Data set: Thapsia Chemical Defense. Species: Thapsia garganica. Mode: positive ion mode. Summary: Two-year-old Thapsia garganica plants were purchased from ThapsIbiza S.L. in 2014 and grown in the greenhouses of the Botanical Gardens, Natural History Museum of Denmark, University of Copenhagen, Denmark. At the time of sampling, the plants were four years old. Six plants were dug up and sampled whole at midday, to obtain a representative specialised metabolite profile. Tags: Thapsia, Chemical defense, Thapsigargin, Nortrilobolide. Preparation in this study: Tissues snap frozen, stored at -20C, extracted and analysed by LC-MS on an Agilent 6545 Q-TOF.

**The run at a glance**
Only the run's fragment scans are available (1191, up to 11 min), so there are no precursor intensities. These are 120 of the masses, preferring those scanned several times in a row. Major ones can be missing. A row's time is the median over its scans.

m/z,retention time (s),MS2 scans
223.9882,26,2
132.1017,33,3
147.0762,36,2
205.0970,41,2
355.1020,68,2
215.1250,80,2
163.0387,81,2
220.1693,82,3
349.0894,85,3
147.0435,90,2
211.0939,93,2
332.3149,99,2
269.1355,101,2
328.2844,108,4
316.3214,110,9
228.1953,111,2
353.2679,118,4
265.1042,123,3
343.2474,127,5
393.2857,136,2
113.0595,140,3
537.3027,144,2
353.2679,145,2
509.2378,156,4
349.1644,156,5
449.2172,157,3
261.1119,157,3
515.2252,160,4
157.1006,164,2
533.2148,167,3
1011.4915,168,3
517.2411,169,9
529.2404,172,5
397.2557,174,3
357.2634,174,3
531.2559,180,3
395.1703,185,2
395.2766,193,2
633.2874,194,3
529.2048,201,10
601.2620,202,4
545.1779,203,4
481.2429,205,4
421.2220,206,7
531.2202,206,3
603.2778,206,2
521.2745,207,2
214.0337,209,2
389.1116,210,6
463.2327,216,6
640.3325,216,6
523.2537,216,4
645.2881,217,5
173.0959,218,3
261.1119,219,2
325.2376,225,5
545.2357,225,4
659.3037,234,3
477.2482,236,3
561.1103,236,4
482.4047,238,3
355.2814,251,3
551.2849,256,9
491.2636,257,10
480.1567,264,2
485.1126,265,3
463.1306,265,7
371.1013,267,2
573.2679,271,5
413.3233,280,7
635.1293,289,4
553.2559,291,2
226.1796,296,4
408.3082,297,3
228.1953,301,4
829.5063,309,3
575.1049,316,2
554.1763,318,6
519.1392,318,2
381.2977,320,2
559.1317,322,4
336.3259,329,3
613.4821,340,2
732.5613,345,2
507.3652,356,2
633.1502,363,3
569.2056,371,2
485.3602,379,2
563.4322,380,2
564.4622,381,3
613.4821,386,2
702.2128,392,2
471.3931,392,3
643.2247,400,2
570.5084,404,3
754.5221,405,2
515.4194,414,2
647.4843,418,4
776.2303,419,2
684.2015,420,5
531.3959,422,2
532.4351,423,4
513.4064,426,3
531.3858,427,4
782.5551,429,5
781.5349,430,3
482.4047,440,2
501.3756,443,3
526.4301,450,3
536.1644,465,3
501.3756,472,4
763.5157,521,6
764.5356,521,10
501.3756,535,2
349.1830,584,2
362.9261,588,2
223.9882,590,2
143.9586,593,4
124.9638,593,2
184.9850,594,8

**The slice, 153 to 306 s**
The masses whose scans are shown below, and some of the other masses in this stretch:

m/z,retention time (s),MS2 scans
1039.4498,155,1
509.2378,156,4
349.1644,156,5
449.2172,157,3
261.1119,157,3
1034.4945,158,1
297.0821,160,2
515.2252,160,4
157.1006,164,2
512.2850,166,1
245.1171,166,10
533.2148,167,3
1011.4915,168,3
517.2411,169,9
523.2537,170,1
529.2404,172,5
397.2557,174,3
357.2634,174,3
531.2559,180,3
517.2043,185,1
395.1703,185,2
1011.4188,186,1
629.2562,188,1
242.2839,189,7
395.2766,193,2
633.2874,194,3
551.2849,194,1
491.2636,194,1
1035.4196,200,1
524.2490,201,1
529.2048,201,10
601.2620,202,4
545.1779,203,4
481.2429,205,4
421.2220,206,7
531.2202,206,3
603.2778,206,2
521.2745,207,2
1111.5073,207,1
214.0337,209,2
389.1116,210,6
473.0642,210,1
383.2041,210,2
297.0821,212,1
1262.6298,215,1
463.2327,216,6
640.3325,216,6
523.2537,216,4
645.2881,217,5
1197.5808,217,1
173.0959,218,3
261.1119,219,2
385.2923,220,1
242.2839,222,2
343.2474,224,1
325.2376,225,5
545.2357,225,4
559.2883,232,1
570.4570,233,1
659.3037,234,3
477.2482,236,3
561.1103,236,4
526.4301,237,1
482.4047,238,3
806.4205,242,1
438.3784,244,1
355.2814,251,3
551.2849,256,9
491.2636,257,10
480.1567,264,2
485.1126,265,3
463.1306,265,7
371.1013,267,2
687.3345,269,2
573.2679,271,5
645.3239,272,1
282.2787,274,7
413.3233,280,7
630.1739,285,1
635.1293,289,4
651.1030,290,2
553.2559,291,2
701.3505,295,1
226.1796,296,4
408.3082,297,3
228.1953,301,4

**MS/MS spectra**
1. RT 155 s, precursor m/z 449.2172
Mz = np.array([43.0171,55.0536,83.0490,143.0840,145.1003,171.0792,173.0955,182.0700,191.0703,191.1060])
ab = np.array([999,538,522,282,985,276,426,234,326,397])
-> Likely formula C24H32O8 ([M+H]+, ion C24H33O8+).
Assigned peaks: 43.0171 C2H3O+; 55.0536 C4H7+; 83.0490 C5H7O+; 143.0840 C11H11+; 145.1003 C11H13+; 171.0792 C12H11O+; 173.0955 C12H13O+; 191.0703 C11H11O3+; 191.1060 C12H15O2+

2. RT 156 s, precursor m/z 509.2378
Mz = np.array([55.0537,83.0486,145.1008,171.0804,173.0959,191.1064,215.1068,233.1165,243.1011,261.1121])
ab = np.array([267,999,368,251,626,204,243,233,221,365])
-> C26H36O10, [M+H]+: Nortrilobolide or an isomer (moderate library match). CC=C(C)C(=O)OC1CC2C(=C1C)C1OC(=O)C(C)(O)C1(O)C(OC(=O)CCC)CC2(C)OC(C)=O. Class: Carboxylic acids and derivatives.
Assigned peaks: 83.0486 C5H7O+; 145.1008 C11H13+; 171.0804 C12H11O+; 173.0959 C12H13O+; 191.1064 C12H15O2+; 215.1068 C14H15O2+; 233.1165 C14H17O3+; 243.1011 C15H15O3+; 261.1121 C15H17O4+

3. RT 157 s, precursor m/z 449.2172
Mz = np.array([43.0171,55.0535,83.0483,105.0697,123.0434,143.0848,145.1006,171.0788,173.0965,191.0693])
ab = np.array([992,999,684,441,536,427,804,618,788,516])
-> Likely formula C24H32O8 ([M+H]+, ion C24H33O8+).
Assigned peaks: 43.0171 C2H3O+; 55.0535 C4H7+; 83.0483 C5H7O+; 105.0697 C8H9+; 123.0434 C7H7O2+; 143.0848 C11H11+; 145.1006 C11H13+; 171.0788 C12H11O+; 173.0965 C12H13O+; 191.0693 C11H11O3+

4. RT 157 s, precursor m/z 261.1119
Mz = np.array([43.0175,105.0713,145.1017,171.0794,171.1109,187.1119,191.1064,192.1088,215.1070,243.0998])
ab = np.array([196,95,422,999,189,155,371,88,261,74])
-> Ion formula C15H17O4+; adduct and structure open. May be an in-source fragment.
Assigned peaks: 43.0175 C2H3O+; 145.1017 C11H13+ (loss of C4H4O4); 171.0794 C12H11O+ (loss of C3H6O3); 187.1119 C13H15O+ (loss of C2H2O3); 191.1064 C12H15O2+ (loss of C3H2O2); 215.1070 C14H15O2+ (loss of CH2O2); 243.0998 C15H15O3+ (loss of H2O)

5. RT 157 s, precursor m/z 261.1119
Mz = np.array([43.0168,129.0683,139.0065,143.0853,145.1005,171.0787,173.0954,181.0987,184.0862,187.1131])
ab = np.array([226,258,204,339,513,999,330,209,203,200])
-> Ion formula C15H17O4+; adduct and structure open. May be an in-source fragment.
Assigned peaks: 43.0168 C2H3O+; 129.0683 C10H9+ (loss of C5H8O4); 143.0853 C11H11+ (loss of C4H6O4); 145.1005 C11H13+ (loss of C4H4O4); 171.0787 C12H11O+ (loss of C3H6O3); 173.0954 C12H13O+ (loss of C3H4O3)

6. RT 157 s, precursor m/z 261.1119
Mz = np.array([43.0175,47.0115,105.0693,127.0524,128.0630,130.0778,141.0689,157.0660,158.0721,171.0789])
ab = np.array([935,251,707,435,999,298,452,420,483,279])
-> Ion formula C15H17O4+; adduct and structure open. May be an in-source fragment.
Assigned peaks: 43.0175 C2H3O+; 47.0115 CH3O2+; 105.0693 C8H9+ (loss of C7H8O4); 130.0778 C10H10+•; 141.0689 C11H9+ (loss of C4H8O4); 158.0721 C11H10O+•; 171.0789 C12H11O+ (loss of C3H6O3)

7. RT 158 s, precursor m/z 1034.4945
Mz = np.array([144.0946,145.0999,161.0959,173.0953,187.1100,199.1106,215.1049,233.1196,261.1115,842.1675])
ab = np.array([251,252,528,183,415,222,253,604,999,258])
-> Tentatively Nortrilobolide, CC=C(C)C(=O)OC1CC2C(=C1C)C1OC(=O)C(C)(O)C1(O)C(OC(=O)CCC)CC2(C)OC(C)=O (C26H36O10, [2M+NH4]+). This ion alone may not settle the call.
Assigned peaks: 145.0999 C11H13+; 161.0959 C11H13O+; 173.0953 C12H13O+; 187.1100 C13H15O+; 199.1106 C14H15O+; 215.1049 C14H15O2+; 233.1196 C17H15N+•; 261.1115 C15H17O4+

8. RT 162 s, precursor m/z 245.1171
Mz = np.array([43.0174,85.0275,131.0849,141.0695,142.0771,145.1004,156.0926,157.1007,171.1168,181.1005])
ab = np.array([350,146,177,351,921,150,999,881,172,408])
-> Ion formula C15H17O3+; adduct and structure open.
Assigned peaks: 43.0174 C2H3O+; 85.0275 C4H5O2+ (loss of C11H12O); 131.0849 C10H11+ (loss of C5H6O3); 141.0695 C11H9+ (loss of C4H8O3); 142.0771 C11H10+•; 145.1004 C11H13+ (loss of C4H4O3); 156.0926 C12H12+•; 157.1007 C12H13+ (loss of C3H4O3); 171.1168 C13H15+ (loss of C2H2O3); 181.1005 C14H13+ (loss of CH2O2 + H2O)

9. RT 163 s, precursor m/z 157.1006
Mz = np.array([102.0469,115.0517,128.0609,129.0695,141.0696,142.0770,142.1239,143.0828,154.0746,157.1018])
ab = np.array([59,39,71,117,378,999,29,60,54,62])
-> Ion formula C12H13+; adduct and structure open.
Assigned peaks: 129.0695 C10H9+ (loss of C2H4); 141.0696 C11H9+ (loss of CH4); 142.0770 C11H10+•; 157.1018 precursor

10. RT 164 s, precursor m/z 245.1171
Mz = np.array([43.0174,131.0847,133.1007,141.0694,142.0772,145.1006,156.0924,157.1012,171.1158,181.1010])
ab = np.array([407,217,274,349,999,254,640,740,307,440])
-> Ion formula C15H17O3+; adduct and structure open.
Assigned peaks: 43.0174 C2H3O+; 131.0847 C10H11+ (loss of C5H6O3); 133.1007 C10H13+ (loss of C5H4O3); 141.0694 C11H9+ (loss of C4H8O3); 142.0772 C11H10+•; 145.1006 C11H13+ (loss of C4H4O3); 156.0924 C12H12+•; 157.1012 C12H13+ (loss of C3H4O3); 171.1158 C13H15+ (loss of C2H2O3); 181.1010 C14H13+ (loss of CH2O2 + H2O)

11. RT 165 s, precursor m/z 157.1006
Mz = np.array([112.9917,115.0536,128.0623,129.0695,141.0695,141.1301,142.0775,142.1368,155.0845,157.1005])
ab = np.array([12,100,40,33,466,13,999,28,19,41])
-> Ion formula C12H13+; adduct and structure open.
Assigned peaks: 115.0536 C9H7+ (loss of C3H6); 141.0695 C11H9+ (loss of CH4); 142.0775 C11H10+•; 157.1005 precursor

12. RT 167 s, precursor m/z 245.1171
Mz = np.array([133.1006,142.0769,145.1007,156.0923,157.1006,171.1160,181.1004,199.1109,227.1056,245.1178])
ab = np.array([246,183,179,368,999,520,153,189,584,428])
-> Ion formula C15H17O3+; adduct and structure open.
Assigned peaks: 133.1006 C10H13+ (loss of C5H4O3); 142.0769 C11H10+•; 145.1007 C11H13+ (loss of C4H4O3); 156.0923 C12H12+•; 157.1006 C12H13+ (loss of C3H4O3); 171.1160 C13H15+ (loss of C2H2O3); 181.1004 C14H13+ (loss of CH2O2 + H2O); 199.1109 C14H15O+ (loss of CH2O2); 227.1056 C15H15O2+ (loss of H2O); 245.1178 precursor

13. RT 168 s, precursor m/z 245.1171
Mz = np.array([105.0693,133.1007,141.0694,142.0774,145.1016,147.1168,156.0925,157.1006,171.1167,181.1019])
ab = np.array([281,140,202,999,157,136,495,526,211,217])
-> Ion formula C15H17O3+; adduct and structure open.
Assigned peaks: 105.0693 C8H9+ (loss of C7H8O3); 133.1007 C10H13+ (loss of C5H4O3); 141.0694 C11H9+ (loss of C4H8O3); 142.0774 C11H10+•; 145.1016 C11H13+ (loss of C4H4O3); 147.1168 C11H15+ (loss of C4H2O3); 156.0925 C12H12+•; 157.1006 C12H13+ (loss of C3H4O3); 171.1167 C13H15+ (loss of C2H2O3); 181.1019 C14H13+ (loss of CH2O2 + H2O)

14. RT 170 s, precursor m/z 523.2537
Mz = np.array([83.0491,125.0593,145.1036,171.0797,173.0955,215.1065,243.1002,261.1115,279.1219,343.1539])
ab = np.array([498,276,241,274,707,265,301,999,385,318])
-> Likely formula C27H38O10 ([M+H]+, ion C27H39O10+).
Candidates for C27H38O10 [M+H]+, with the chance of each: Trilobolide, CC=C(C)C(=O)OC1CC2C(=C1C)C1OC(=O)C(C)(O)C1(O)C(OC(=O)C(C)CC)CC2(C)OC(C)=O (0.26); something else (0.74)
Assigned peaks: 83.0491 C5H7O+; 125.0593 C7H9O2+; 171.0797 C12H11O+; 173.0955 C12H13O+; 215.1065 C14H15O2+; 243.1002 C15H15O3+; 261.1115 C15H17O4+; 279.1219 C15H19O5+; 343.1539 C20H23O5+ (loss of C7H16O5)

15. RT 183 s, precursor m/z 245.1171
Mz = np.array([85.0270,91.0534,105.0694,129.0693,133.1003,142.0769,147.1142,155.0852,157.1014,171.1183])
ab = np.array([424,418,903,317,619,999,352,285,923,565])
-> Ion formula C15H17O3+; adduct and structure open.
Assigned peaks: 85.0270 C4H5O2+ (loss of C11H12O); 91.0534 C7H7+ (loss of C8H10O3); 105.0694 C8H9+ (loss of C7H8O3); 129.0693 C10H9+ (loss of C5H8O3); 133.1003 C10H13+ (loss of C5H4O3); 142.0769 C11H10+•; 155.0852 C12H11+ (loss of C3H6O3); 157.1014 C12H13+ (loss of C3H4O3)

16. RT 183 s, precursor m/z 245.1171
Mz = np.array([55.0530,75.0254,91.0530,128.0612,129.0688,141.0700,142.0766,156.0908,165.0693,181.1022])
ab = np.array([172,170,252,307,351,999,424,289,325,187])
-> Ion formula C15H17O3+; adduct and structure open.
Assigned peaks: 55.0530 C4H7+ (loss of C11H10O3); 91.0530 C7H7+ (loss of C8H10O3); 128.0612 C10H8+•; 129.0688 C10H9+ (loss of C5H8O3); 141.0700 C11H9+ (loss of C4H8O3); 142.0766 C11H10+•; 165.0693 C13H9+

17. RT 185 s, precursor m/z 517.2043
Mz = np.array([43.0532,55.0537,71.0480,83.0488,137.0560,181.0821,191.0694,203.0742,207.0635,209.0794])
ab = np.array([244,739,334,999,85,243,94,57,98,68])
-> Tentatively CC=C(C)C(=O)OC(c1cc(OC)c2c(c1)OCO2)C(C)OC(=O)C(C)(O)C(C)OC(=O)CCC (C25H34O10, [M+Na]+).
Candidates for C25H34O10 [M+Na]+, with the chance of each: CC=C(C)C(=O)OC(c1cc(OC)c2c(c1)OCO2)C(C)OC(=O)C(C)(O)C(C)OC(=O)CCC (0.56); something else (0.44)
Assigned peaks: 43.0532 C3H7+; 55.0537 C4H7+; 71.0480 C4H7O+; 83.0488 C5H7O+; 137.0560 C6H10NaO2+; 181.0821 C8H14NaO3+; 191.0694 C11H11O3+

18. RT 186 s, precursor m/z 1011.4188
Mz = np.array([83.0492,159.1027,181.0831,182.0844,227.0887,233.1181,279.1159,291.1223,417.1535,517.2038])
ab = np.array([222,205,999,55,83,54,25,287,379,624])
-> Comes out with scan 17, and the two masses fit one molecule, C25H34O10, as [M+Na]+ there and [2M+Na]+ here. That would make the ion C50H68NaO20+.
Assigned peaks: 83.0492 C5H7O+; 181.0831 C8H14NaO3+; 227.0887 C9H16NaO5+; 233.1181 C14H17O3+; 291.1223 C16H19O5+

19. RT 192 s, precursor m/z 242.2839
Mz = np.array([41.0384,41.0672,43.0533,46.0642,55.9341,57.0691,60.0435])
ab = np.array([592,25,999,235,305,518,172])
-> Ion formula C16H36N+; adduct and structure open. Likely class: Organonitrogen compounds.
Assigned peaks: 41.0384 C3H5+; 43.0533 C3H7+ (loss of C13H29N); 46.0642 C2H8N+ (loss of C14H28); 57.0691 C4H9+ (loss of C12H27N)

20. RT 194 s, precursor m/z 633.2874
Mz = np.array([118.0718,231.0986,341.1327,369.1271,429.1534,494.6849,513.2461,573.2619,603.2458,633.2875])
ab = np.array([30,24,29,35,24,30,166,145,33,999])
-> Likely formula C31H46O12 ([M+Na]+, ion C31H46NaO12+). Likely class: Carboxylic acids and derivatives.
Assigned peaks: 231.0986 C12H16NaO3+; 369.1271 C19H22NaO6+; 429.1534 C21H26NaO8+; 573.2619 C29H42NaO10+ (loss of C2H4O2); 633.2875 precursor

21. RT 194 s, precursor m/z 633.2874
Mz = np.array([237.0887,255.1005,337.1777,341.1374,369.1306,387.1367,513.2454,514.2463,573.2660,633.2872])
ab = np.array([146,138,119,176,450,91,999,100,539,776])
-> Likely formula C31H46O12 ([M+Na]+, ion C31H46NaO12+). Likely class: Carboxylic acids and derivatives.
Assigned peaks: 255.1005 C16H15O3+; 369.1306 C19H22NaO6+; 573.2660 C29H42NaO10+ (loss of C2H4O2); 633.2872 precursor

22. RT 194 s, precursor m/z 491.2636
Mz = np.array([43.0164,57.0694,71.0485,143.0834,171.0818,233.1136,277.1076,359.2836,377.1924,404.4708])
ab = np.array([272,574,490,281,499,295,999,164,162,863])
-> Ion formula C27H39O8+; adduct and structure open. A better scan would help confirm this.

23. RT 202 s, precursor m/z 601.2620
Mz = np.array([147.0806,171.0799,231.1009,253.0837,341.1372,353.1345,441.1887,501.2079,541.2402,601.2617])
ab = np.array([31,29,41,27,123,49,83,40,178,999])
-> Likely formula C30H42O11 ([M+Na]+, ion C30H42NaO11+).
Assigned peaks: 147.0806 C10H11O+; 171.0799 C12H11O+; 231.1009 C14H15O3+; 353.1345 C19H22NaO5+; 541.2402 C28H38NaO9+ (loss of C2H4O2); 601.2617 precursor

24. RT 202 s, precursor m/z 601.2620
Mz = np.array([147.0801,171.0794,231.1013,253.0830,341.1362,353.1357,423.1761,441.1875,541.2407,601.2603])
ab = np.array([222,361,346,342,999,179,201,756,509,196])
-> Likely formula C30H42O11 ([M+Na]+, ion C30H42NaO11+).
Assigned peaks: 147.0801 C10H11O+; 171.0794 C12H11O+; 231.1013 C14H15O3+; 253.0830 C14H14NaO3+; 423.1761 C23H28NaO6+ (loss of C7H14O5); 601.2603 precursor

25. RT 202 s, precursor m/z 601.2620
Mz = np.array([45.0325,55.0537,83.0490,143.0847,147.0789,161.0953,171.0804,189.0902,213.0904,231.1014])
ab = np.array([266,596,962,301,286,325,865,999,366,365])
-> Likely formula C30H42O11 ([M+Na]+, ion C30H42NaO11+). A better scan would help confirm this.
Assigned peaks: 45.0325 C2H5O+; 55.0537 C4H7+; 83.0490 C5H7O+; 143.0847 C11H11+; 147.0789 C10H11O+; 161.0953 C11H13O+; 171.0804 C12H11O+; 189.0902 C12H13O2+; 213.0904 C14H13O2+; 231.1014 C14H15O3+

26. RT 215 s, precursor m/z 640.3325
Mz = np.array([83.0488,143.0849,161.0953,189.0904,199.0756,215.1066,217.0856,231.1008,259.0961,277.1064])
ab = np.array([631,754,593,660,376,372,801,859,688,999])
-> Likely formula C32H46O12 ([M+NH4]+, ion C32H50NO12+). Likely class: Carboxylic acids and derivatives.
Candidates for C32H46O12 [M+NH4]+, with the chance of each: thapsigargicin, CC=C(C)C(=O)OC1C(C)=C2C(C1OC(=O)CCCCC)C(C)(OC(C)=O)CC(OC(=O)CCC)C1(O)C2OC(=O)C1(C)O (0.43); CC=C(C)C(=O)OC1C(C)=C2C(C1OC(=O)CCCC)C(C)(OC(C)=O)CC(OC(=O)C(C)CC)C1(O)C2OC(=O)C1(C)O (0.07); something else (0.50)
Assigned peaks: 83.0488 C5H7O+; 143.0849 C11H11+; 161.0953 C11H13O+; 189.0904 C12H13O2+; 199.0756 C13H11O2+; 215.1066 C14H15O2+; 217.0856 C13H13O3+; 231.1008 C14H15O3+; 259.0961 C15H15O4+; 277.1064 C15H17O5+

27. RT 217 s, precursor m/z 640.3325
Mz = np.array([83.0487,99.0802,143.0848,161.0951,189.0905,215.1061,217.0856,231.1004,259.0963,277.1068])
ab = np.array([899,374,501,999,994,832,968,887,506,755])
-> Likely formula C32H46O12 ([M+NH4]+, ion C32H50NO12+). Likely class: Carboxylic acids and derivatives.
Candidates for C32H46O12 [M+NH4]+, with the chance of each: thapsigargicin, CC=C(C)C(=O)OC1C(C)=C2C(C1OC(=O)CCCCC)C(C)(OC(C)=O)CC(OC(=O)CCC)C1(O)C2OC(=O)C1(C)O (0.43); CC=C(C)C(=O)OC1C(C)=C2C(C1OC(=O)CCCC)C(C)(OC(C)=O)CC(OC(=O)C(C)CC)C1(O)C2OC(=O)C1(C)O (0.07); something else (0.50)
Assigned peaks: 83.0487 C5H7O+; 99.0802 C6H11O+; 143.0848 C11H11+; 161.0951 C11H13O+; 189.0905 C12H13O2+; 215.1061 C14H15O2+; 217.0856 C13H13O3+; 231.1004 C14H15O3+; 259.0963 C15H15O4+; 277.1068 C15H17O5+

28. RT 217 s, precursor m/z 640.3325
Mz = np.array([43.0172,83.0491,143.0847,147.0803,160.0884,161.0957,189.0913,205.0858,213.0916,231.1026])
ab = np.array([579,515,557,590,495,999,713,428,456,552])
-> Ion formula C32H50NO12+; adduct and structure open.
Assigned peaks: 43.0172 C2H3O+; 83.0491 C5H7O+; 143.0847 C11H11+; 147.0803 C10H11O+; 160.0884 C11H12O+•; 161.0957 C11H13O+; 189.0913 C12H13O2+; 205.0858 C12H13O3+; 213.0916 C14H13O2+; 231.1026 C14H15O3+

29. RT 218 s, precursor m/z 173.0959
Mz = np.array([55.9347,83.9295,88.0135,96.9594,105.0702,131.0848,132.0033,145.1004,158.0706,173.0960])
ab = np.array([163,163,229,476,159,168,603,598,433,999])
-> Likely formula C12H12O ([M+H]+, ion C12H13O+). Much of the strong signal is not assigned to this ion.

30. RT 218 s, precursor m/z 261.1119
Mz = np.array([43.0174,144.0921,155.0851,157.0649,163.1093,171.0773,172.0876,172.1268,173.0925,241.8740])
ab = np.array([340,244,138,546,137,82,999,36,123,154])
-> Likely formula C15H16O4 ([M+H]+, ion C15H17O4+).
Candidates for C15H16O4 [M+H]+, with the chance of each: CC1=CC(=O)C2=C(C)CC3OC(=O)C(C)(O)C3C=C12 (0.11); something else (0.89)
Assigned peaks: 43.0174 C2H3O+; 144.0921 C11H12+•; 155.0851 C12H11+ (loss of C3H6O4); 157.0649 C11H9O+ (loss of C4H8O3); 172.0876 C12H12O+•

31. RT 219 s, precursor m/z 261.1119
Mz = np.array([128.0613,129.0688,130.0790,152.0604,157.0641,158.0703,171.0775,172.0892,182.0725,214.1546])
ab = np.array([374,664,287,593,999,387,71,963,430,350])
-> Likely formula C15H16O4 ([M+H]+, ion C15H17O4+).
Assigned peaks: 128.0613 C10H8+•; 129.0688 C10H9+ (loss of C5H8O4); 152.0604 C12H8+•; 157.0641 C11H9O+ (loss of C4H8O3); 182.0725 C13H10O+•

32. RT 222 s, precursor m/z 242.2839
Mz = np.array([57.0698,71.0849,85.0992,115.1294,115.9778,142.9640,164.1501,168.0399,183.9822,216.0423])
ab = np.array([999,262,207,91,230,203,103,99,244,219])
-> Ion formula C16H36N+; adduct and structure open. Likely class: Organonitrogen compounds.
Assigned peaks: 57.0698 C4H9+ (loss of C12H27N); 71.0849 C5H11+ (loss of C11H25N)

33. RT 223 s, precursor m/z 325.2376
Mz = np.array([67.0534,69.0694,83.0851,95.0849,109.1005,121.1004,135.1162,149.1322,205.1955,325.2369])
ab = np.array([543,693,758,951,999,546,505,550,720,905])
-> Ion formula C19H33O4+; adduct and structure open.
Assigned peaks: 67.0534 C5H7+; 69.0694 C5H9+; 83.0851 C6H11+; 95.0849 C7H11+; 109.1005 C8H13+; 121.1004 C9H13+; 135.1162 C10H15+ (loss of C9H18O4); 149.1322 C11H17+ (loss of C8H16O4); 205.1955 C15H25+ (loss of C4H8O4); 325.2369 precursor

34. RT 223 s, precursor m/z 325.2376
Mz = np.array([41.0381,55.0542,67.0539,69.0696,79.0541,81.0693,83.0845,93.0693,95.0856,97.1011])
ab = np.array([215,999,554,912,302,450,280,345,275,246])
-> Ion formula C19H33O4+; adduct and structure open.
Assigned peaks: 41.0381 C3H5+; 55.0542 C4H7+; 67.0539 C5H7+; 69.0696 C5H9+; 79.0541 C6H7+; 81.0693 C6H9+; 83.0845 C6H11+; 93.0693 C7H9+; 95.0856 C7H11+; 97.1011 C7H13+

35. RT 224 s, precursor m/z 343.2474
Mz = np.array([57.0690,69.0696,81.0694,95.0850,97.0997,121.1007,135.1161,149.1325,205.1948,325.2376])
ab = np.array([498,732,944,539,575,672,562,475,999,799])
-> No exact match. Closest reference: MG 16:1 ([M+H-H2O]+ 311.2581), shifted by +31.9898 (+O2). That gives C19H35O5+. Probably two more oxygens; the site is not known. The scaffold is a hypothesis.
Assigned peaks: 57.0690 C4H9+; 69.0696 C5H9+; 81.0694 C6H9+; 95.0850 C7H11+; 121.1007 C9H13+; 135.1161 C10H15+; 149.1325 C11H17+ (loss of C8H18O5)

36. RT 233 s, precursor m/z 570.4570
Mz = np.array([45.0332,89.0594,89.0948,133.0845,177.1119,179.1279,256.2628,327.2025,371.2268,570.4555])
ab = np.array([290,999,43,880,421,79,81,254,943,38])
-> Likely formula C29H60O9 ([M+NH4]+, ion C29H64NO9+). Likely class: Organooxygen compounds.
Candidates for C29H60O9 [M+NH4]+, with the chance of each: CCCCCCCCCCCC(C)OCCOCCOCCOCCOCCOCCOCCOCCO (0.26); CCCCCCCCCCCCCOCCOCCOCCOCCOCCOCCOCCOCCO (0.14); CCCCCCCCCCC(CC)OCCOCCOCCOCCOCCOCCOCCOCCO (in silico) (0.04); CCCCCCC(CCCCCC)OCCOCCOCCOCCOCCOCCOCCOCCO (in silico) (0.03); something else (0.53)
Assigned peaks: 45.0332 C2H5O+; 89.0594 C4H9O2+; 89.0948 C5H13O+; 133.0845 C6H13O3+; 177.1119 C8H17O4+; 179.1279 C8H19O4+; 256.2628 C16H34NO+; 327.2025 C14H31O8+; 371.2268 C16H35O9+ (loss of C13H29N); 570.4555 precursor

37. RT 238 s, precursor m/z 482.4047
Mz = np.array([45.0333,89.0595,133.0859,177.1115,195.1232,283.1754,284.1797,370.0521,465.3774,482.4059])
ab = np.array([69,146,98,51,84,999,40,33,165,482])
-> Likely formula C25H52O7 ([M+NH4]+, ion C25H56NO7+). Likely class: Organooxygen compounds.
Candidates for C25H52O7 [M+NH4]+, with the chance of each: CCCCCCCCCCCCCOCCOCCOCCOCCOCCOCCO (0.20); CCCCCCCCCCCC(C)OCCOCCOCCOCCOCCOCCO (in silico) (0.10); something else (0.70)
Assigned peaks: 45.0333 C2H5O+; 195.1232 C8H19O5+; 283.1754 C12H27O7+ (loss of C13H29N); 465.3774 C25H53O7+ (loss of NH3); 482.4059 precursor

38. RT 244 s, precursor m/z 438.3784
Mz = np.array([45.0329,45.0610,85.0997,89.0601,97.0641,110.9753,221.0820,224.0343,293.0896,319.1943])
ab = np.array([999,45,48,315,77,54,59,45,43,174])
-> Likely formula C23H48O6 ([M+NH4]+, ion C23H52NO6+). Likely class: Organooxygen compounds.
Candidates for C23H48O6 [M+NH4]+, with the chance of each: 2-[2-[2-[2-(2-tridecoxyethoxy)ethoxy]ethoxy]ethoxy]ethanol, CCCCCCCCCCCCCOCCOCCOCCOCCOCCO (0.45); something else (0.55)
Assigned peaks: 45.0329 C2H5O+; 85.0997 C6H13+; 97.0641 C6H9O+

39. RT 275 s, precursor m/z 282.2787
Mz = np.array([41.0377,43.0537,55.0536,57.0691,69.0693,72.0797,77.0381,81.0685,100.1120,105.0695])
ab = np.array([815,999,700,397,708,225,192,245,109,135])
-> Likely formula C18H35NO ([M+H]+, ion C18H36NO+).
Assigned peaks: 41.0377 C3H5+; 43.0537 C3H7+; 55.0536 C4H7+; 57.0691 C4H9+; 69.0693 C5H9+; 72.0797 C4H10N+; 77.0381 C6H5+; 81.0685 C6H9+; 100.1120 C6H14N+ (loss of C12H22O); 105.0695 C8H9+

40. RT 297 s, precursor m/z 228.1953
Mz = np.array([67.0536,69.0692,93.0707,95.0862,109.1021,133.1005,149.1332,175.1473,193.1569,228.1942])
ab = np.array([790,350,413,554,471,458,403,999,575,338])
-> Ion formula C13H26NO2+; adduct and structure open. Likely class: Fatty Acyls.
Assigned peaks: 67.0536 C5H7+ (loss of C8H19NO2); 69.0692 C5H9+ (loss of C8H17NO2); 93.0707 C7H9+; 95.0862 C7H11+ (loss of C6H15NO2); 133.1005 C10H13+; 149.1332 C11H17+; 175.1473 C13H19+ (loss of 2 H2O + NH3); 193.1569 C13H21O+ (loss of H2O + NH3); 228.1942 precursor

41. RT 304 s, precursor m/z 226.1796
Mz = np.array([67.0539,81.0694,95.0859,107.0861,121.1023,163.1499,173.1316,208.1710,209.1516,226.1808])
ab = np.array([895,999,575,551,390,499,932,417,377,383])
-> Ion formula C13H24NO2+; adduct and structure open.
Assigned peaks: 67.0539 C5H7+ (loss of C8H17NO2); 81.0694 C6H9+ (loss of C7H15NO2); 95.0859 C7H11+ (loss of C6H13NO2); 107.0861 C8H11+ (loss of C5H13NO2); 173.1316 C13H17+ (loss of 2 H2O + NH3); 209.1516 C13H21O2+ (loss of NH3); 226.1808 precursor

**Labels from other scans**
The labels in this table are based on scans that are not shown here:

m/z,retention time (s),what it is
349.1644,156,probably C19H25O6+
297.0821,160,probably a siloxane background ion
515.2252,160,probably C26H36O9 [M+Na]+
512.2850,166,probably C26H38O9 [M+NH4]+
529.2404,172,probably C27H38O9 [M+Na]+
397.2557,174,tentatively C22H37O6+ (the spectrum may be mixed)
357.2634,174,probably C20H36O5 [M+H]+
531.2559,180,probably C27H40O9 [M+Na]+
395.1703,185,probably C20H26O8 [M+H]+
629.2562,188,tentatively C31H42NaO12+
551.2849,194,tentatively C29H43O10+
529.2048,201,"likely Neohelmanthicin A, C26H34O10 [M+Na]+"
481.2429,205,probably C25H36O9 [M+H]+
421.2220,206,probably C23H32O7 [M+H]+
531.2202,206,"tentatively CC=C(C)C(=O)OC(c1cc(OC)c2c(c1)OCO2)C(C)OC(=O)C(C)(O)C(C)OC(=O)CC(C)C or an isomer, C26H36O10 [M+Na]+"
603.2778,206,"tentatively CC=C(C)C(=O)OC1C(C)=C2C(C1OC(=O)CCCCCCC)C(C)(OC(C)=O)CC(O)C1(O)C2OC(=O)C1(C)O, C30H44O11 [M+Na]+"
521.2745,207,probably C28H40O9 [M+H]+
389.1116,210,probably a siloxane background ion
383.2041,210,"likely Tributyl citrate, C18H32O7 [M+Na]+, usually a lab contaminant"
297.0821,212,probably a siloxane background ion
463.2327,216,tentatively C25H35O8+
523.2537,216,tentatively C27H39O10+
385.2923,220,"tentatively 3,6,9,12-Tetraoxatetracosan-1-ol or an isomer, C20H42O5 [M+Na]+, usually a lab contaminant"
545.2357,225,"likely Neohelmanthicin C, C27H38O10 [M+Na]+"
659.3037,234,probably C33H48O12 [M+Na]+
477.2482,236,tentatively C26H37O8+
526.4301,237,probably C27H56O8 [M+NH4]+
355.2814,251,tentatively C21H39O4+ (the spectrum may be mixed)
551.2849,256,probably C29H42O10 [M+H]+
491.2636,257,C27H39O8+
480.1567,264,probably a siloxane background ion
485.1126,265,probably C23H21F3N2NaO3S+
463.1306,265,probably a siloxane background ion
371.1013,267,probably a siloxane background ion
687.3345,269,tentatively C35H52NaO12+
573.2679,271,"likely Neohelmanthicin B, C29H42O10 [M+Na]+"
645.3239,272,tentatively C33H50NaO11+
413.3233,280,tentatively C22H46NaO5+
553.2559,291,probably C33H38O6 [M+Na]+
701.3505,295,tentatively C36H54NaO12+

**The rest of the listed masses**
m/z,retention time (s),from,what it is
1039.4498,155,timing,probably [2M+Na]+ of the molecule that gives 509.2378 (tentatively Nortrilobolide or an isomer)
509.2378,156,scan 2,"tentatively Nortrilobolide or an isomer, C26H36O10 [M+H]+"
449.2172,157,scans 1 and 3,probably C24H32O8 [M+H]+
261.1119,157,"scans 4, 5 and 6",C15H17O4+
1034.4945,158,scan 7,"tentatively Nortrilobolide, C26H36O10 [2M+NH4]+"
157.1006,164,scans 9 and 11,C12H13+
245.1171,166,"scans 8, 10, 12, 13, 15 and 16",C15H17O3+
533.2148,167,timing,probably [M+K]+ of the molecule that gives 512.2850 (C26H38O9)
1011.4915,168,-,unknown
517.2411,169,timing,probably [M+Na]+ of the molecule that gives 512.2850 (C26H38O9)
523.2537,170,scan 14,probably C27H38O10 [M+H]+
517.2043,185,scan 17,"tentatively CC=C(C)C(=O)OC(c1cc(OC)c2c(c1)OCO2)C(C)OC(=O)C(C)(O)C(C)OC(=O)CCC, C25H34O10 [M+Na]+"
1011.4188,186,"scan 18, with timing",probably [2M+Na]+ of the molecule that gives 517.2043 (C25H34O10)
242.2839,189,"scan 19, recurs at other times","C16H36N+ (perhaps background, or a peak's tail)"
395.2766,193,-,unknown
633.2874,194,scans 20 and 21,probably C31H46O12 [M+Na]+
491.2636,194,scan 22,probably C27H39O8+
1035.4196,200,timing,probably [2M+Na]+ of the molecule that gives 529.2048 (likely Neohelmanthicin A)
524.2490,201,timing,probably [M+NH4]+ of the molecule that gives 529.2048 (likely Neohelmanthicin A)
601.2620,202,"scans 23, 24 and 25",probably C30H42O11 [M+Na]+
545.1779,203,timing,probably [M+K]+ of the molecule that gives 529.2048 (likely Neohelmanthicin A)
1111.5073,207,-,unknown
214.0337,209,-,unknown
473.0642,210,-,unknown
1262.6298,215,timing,probably [2M+NH4]+ of the molecule that gives 640.3325 (C32H46O12)
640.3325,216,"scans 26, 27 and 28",probably C32H46O12 [M+NH4]+
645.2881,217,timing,probably [M+Na]+ of the molecule that gives 640.3325 (C32H46O12)
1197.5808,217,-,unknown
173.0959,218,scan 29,probably C12H12O [M+H]+ (the spectrum may be mixed)
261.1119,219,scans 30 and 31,probably C15H16O4 [M+H]+
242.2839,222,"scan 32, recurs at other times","C16H36N+ (perhaps background, or a peak's tail)"
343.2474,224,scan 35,C19H35O5+
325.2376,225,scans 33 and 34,C19H33O4+
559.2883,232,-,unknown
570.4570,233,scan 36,probably C29H60O9 [M+NH4]+
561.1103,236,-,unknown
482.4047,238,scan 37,probably C25H52O7 [M+NH4]+
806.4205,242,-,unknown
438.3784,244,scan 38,probably C23H48O6 [M+NH4]+
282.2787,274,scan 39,probably C18H35NO [M+H]+
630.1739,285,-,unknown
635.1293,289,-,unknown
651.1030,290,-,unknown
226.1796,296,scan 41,C13H24NO2+
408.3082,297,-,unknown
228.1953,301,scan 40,C13H26NO2+

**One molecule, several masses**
- At 156 s, 2 masses probably come from one molecule, tentatively Nortrilobolide or an isomer (C26H36O10): 509.2378 [M+H]+ and 1039.4498 [2M+Na]+.
- At 166 s, 3 masses probably come from one molecule, C26H38O9: 512.2850 [M+NH4]+, 517.2411 [M+Na]+ and 533.2148 [M+K]+.
- At 185 s, 2 masses probably come from one molecule, tentatively CC=C(C)C(=O)OC(c1cc(OC)c2c(c1)OCO2)C(C)OC(=O)C(C)(O)C(C)OC(=O)CCC (C25H34O10): 517.2043 [M+Na]+ and 1011.4188 [2M+Na]+.
- At 201 s, 4 masses probably come from one molecule, likely Neohelmanthicin A (C26H34O10): 529.2048 [M+Na]+, 524.2490 [M+NH4]+, 545.1779 [M+K]+ and 1035.4196 [2M+Na]+.
- At 216 s, 3 masses probably come from one molecule, C32H46O12: 640.3325 [M+NH4]+, 645.2881 [M+Na]+ and 1262.6298 [2M+NH4]+.